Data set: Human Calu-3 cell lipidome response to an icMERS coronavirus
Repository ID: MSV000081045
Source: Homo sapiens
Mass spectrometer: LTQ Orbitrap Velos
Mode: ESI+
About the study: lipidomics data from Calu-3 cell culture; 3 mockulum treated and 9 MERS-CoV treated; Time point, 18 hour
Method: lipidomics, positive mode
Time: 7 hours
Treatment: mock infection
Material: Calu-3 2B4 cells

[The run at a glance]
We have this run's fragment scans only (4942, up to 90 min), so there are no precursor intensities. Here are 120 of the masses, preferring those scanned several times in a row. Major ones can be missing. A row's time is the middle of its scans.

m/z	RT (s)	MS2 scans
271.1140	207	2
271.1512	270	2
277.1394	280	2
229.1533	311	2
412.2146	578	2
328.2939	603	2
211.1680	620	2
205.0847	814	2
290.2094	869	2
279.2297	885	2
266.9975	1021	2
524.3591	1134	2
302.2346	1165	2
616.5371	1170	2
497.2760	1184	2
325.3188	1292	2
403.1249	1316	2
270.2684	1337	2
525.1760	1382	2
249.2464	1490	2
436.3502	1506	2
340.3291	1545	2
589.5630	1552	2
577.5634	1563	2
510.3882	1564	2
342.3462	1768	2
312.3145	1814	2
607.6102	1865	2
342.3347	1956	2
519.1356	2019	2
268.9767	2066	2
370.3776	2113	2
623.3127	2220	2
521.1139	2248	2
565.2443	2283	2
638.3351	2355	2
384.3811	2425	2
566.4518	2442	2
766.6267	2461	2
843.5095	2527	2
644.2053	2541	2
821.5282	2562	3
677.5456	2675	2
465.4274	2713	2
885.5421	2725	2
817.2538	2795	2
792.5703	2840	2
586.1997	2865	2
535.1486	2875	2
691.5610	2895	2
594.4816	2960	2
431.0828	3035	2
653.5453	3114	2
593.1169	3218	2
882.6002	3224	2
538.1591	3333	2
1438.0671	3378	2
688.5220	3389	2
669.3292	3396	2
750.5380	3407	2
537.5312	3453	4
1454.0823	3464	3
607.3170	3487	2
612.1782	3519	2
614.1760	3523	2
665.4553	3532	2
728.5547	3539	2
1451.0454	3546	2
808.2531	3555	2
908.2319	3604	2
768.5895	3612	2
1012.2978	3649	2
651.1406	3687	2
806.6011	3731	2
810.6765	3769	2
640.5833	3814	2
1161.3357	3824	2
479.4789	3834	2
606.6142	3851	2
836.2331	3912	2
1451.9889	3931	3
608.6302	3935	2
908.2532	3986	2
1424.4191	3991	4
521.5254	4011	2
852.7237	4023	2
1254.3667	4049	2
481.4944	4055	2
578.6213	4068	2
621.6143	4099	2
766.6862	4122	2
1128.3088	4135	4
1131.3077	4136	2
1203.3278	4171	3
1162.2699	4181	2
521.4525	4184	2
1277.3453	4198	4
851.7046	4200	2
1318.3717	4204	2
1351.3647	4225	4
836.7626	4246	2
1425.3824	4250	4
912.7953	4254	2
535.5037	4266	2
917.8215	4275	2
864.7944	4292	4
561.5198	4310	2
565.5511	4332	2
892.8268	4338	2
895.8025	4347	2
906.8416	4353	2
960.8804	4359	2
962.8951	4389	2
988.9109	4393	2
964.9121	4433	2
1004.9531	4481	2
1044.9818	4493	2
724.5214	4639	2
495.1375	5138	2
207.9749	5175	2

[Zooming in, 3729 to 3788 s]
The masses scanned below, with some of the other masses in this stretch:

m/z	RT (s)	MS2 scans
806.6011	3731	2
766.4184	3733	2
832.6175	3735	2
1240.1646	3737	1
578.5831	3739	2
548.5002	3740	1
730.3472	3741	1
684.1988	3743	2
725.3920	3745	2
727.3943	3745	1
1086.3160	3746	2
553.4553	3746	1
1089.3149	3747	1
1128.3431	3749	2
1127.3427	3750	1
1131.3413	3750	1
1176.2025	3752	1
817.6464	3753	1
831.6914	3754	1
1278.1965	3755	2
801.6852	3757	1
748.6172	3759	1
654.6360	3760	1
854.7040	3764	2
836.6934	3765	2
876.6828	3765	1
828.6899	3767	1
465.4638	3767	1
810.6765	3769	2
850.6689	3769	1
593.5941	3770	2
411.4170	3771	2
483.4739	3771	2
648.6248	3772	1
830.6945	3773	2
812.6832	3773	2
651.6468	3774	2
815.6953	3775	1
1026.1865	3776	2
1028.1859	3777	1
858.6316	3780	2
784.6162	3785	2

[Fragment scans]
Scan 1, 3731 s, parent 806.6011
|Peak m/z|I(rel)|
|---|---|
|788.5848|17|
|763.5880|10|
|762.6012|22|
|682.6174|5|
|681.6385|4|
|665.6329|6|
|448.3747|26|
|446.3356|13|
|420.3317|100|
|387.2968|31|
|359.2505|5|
Tentative composition C47H85NO7P+. This scan alone may not settle the call.

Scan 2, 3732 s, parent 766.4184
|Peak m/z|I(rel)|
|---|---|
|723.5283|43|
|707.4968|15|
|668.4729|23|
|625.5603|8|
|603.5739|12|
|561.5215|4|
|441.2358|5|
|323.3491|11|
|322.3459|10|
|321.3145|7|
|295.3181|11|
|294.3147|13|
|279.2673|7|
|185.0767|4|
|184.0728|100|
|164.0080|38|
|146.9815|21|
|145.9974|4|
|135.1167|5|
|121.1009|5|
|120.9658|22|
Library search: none. No confident formula. Low-mass fragments fit 135.1167 C10H15+, 121.1009 C9H13+.

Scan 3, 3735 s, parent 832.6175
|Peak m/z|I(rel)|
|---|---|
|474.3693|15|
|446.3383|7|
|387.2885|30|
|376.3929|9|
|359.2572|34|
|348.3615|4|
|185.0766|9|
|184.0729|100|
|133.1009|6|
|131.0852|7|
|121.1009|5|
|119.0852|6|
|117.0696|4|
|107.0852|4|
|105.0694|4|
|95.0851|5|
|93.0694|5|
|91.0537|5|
Tentative composition C49H87NO7P+. Confidence 0.59.

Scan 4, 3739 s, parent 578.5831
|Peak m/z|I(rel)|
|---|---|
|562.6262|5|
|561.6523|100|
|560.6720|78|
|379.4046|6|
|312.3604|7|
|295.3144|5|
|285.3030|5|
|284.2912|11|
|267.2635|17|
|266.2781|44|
Composition C38H76NO2+; not identified further. This scan alone may not settle the call. Some main peaks are unassigned, so the spectrum may be mixed.

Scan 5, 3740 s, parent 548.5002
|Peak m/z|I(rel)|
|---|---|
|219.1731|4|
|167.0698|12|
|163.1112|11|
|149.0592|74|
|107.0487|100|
[M+NH4]+ of C35H62O3; probably Irganox 1076, CCCCCCCCCCCCCCCCCCOC(=O)CCc1cc(C(C)(C)C)c(O)c(C(C)(C)C)c1 or a near isomer. Confidence 0.82.

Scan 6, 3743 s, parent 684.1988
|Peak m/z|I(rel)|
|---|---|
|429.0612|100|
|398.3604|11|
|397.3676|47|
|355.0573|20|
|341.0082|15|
Reads as siloxane background ion. This scan alone may not settle the call. Confidence 0.93.

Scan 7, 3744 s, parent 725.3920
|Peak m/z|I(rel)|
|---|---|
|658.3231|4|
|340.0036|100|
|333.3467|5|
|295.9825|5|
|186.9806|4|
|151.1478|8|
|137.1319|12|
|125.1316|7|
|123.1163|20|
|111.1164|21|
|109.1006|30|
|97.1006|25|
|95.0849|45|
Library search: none. No confident formula. Low-mass fragments fit 123.1163 C9H15+, 111.1164 C8H15+, 109.1006 C8H13+, 97.1006 C7H13+, 95.0849 C7H11+.

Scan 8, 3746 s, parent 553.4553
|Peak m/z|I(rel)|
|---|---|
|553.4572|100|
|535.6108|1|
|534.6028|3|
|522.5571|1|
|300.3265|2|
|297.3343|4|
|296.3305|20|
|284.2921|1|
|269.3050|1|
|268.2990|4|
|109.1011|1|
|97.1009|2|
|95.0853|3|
Tentative composition C35H62NaO3+. This ion alone may not settle the call.

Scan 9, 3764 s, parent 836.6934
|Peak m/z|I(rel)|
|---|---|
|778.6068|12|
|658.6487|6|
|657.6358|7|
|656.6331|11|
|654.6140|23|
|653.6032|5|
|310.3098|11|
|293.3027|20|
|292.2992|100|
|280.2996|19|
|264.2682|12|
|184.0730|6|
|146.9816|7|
A weak lead: HexCer 44:3;O2, C50H93NO8, [M+H]+. Confidence 0.62.

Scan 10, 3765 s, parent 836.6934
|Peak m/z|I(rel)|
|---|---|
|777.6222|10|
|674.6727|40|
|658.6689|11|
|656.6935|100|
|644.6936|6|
Composition C50H94NO8+; not identified further. This scan alone may not settle the call.

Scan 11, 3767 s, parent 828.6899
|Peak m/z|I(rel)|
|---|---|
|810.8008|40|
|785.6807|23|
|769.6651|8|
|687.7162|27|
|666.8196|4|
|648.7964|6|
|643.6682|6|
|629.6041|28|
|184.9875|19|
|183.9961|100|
Tentative composition C48H94NO9+. This scan alone may not settle the call. Some main peaks are unassigned, so the spectrum may be mixed.

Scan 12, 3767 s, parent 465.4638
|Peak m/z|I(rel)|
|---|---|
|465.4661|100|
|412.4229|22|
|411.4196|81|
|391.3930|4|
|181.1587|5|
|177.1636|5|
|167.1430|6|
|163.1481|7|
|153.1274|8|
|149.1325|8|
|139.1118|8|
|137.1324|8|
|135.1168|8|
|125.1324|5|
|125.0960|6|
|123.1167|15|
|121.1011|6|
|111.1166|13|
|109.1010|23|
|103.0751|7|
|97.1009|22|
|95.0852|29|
Tentative composition C31H61O2+. This ion alone may not settle the call. Confidence 0.68.

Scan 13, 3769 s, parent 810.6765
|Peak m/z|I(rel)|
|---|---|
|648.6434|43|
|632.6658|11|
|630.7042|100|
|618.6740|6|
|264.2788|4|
C48H92NO8+; most likely C48H91NO8 as [M+H]+. No structure assigned. This scan alone may not settle the call. Confidence 0.93.

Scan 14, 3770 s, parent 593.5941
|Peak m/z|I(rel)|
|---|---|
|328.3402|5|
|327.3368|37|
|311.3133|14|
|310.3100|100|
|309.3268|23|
[M+H]+ of C38H76N2O2; probably CCCCCCCCCCCCCCCCCC(=O)NCCNC(=O)CCCCCCCCCCCCCCCCC or a near isomer. Confidence 0.75.

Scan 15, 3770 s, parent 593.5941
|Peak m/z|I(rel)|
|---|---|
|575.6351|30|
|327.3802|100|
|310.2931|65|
Tentative composition C38H77N2O2+. This scan alone may not settle the call. Some main peaks are unassigned, so the spectrum may be mixed.

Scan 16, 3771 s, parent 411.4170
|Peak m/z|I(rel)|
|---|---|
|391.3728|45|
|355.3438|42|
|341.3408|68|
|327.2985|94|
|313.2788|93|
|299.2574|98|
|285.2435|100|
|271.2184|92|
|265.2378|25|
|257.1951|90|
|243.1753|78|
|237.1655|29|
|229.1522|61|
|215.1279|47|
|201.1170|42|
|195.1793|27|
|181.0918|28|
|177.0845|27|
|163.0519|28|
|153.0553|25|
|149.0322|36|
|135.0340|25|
Tentative composition C27H55O2+. This scan alone may not settle the call. Some main peaks are unassigned, so the spectrum may be mixed.

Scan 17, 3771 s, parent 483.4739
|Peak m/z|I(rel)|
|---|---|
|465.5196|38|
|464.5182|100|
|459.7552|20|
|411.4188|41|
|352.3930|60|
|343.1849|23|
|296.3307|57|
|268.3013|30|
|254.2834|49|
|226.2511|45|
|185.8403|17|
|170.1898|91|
Composition C31H63O3+; not identified further. This scan alone may not settle the call.

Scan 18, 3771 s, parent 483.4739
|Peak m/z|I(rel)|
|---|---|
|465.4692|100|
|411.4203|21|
Tentative composition C31H63O3+. This ion alone may not settle the call.

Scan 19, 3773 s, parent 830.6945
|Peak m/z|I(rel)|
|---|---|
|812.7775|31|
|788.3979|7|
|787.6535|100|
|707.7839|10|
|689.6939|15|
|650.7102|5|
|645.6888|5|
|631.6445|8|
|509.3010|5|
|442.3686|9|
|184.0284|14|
Tentative composition C48H97NO7P+. Confidence 0.65.

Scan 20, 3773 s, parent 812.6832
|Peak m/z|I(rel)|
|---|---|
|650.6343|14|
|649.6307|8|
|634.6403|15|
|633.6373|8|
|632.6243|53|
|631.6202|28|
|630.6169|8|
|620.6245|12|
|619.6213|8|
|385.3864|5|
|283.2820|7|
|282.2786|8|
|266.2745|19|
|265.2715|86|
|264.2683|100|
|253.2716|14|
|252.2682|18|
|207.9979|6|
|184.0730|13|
A weak lead: PC O-40:1, C48H96NO7P, [M+H-H2O]+. This ion alone may not settle the call. Confidence 0.51.

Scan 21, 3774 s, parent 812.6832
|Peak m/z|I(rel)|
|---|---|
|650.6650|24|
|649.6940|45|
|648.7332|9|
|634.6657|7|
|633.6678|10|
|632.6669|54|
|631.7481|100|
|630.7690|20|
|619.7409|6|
Tentative composition C48H95NO6P+. This ion alone may not settle the call.

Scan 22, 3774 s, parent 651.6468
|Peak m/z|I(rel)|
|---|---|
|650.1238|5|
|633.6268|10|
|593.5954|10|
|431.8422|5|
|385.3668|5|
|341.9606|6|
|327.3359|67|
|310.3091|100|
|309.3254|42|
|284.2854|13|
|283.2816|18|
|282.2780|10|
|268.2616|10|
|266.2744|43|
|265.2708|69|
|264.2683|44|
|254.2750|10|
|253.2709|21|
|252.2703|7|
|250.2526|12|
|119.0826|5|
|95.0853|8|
Reads as inorganic or metal-containing ion. This scan alone may not settle the call. Confidence 0.78.

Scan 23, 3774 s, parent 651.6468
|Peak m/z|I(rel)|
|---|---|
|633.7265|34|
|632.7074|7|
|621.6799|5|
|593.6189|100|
Reads as inorganic or metal-containing ion. Confidence 0.80.

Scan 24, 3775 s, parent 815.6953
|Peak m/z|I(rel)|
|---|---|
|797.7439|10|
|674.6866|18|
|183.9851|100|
Tentative composition C47H96N2O6P+. Some main peaks are unassigned, so the spectrum may be mixed.

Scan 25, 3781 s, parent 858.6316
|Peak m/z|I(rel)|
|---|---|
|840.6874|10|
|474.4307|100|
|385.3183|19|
A weak lead: PE 46:6, C51H90NO8P, [M+H-H2O]+. Confidence 0.53.

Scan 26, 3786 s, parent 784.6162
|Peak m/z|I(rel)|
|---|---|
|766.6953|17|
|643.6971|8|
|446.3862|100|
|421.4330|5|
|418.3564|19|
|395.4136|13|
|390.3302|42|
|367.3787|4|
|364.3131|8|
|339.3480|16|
A weak lead: PE O-40:3, C45H86NO7P, [M+H]+. This scan alone may not settle the call. Confidence 0.69.

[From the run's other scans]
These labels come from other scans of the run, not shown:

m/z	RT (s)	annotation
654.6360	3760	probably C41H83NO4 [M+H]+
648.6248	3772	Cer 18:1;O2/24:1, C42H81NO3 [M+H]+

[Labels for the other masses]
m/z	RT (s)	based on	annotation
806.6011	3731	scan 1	tentatively C47H85NO7P+
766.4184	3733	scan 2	unassigned
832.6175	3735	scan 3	tentatively C49H87NO7P+
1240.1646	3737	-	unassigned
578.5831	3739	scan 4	probably C38H76NO2+ (the spectrum may be mixed)
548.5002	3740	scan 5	likely Irganox 1076 or an isomer, C35H62O3 [M+NH4]+, usually a lab contaminant
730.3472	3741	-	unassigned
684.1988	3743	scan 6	probably a siloxane background ion
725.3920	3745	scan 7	unassigned
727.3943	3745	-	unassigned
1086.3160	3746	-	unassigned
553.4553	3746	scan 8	tentatively C35H62NaO3+
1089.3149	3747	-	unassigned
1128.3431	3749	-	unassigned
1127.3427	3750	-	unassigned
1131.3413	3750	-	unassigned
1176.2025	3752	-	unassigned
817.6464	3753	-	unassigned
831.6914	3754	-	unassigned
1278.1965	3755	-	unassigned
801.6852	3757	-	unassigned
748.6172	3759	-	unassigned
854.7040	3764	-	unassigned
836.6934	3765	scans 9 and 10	tentatively HexCer 44:3;O2, C50H93NO8 [M+H]+
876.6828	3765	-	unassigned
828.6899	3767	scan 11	tentatively C48H94NO9+ (the spectrum may be mixed)
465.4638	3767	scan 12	tentatively C31H61O2+
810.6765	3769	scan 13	probably C48H91NO8 [M+H]+
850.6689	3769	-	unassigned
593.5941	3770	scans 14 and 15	likely CCCCCCCCCCCCCCCCCC(=O)NCCNC(=O)CCCCCCCCCCCCCCCCC or an isomer, C38H76N2O2 [M+H]+, usually a lab contaminant
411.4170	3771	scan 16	tentatively C27H55O2+ (the spectrum may be mixed)
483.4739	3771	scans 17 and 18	probably C31H63O3+
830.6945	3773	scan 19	tentatively C48H97NO7P+
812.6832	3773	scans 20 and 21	tentatively PC O-40:1, C48H96NO7P [M+H-H2O]+
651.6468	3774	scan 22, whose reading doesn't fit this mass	unassigned
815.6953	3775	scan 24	tentatively C47H96N2O6P+ (the spectrum may be mixed)
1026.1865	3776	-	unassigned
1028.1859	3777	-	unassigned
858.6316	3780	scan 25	tentatively PE 46:6, C51H90NO8P [M+H-H2O]+
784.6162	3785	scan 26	tentatively PE O-40:3, C45H86NO7P [M+H]+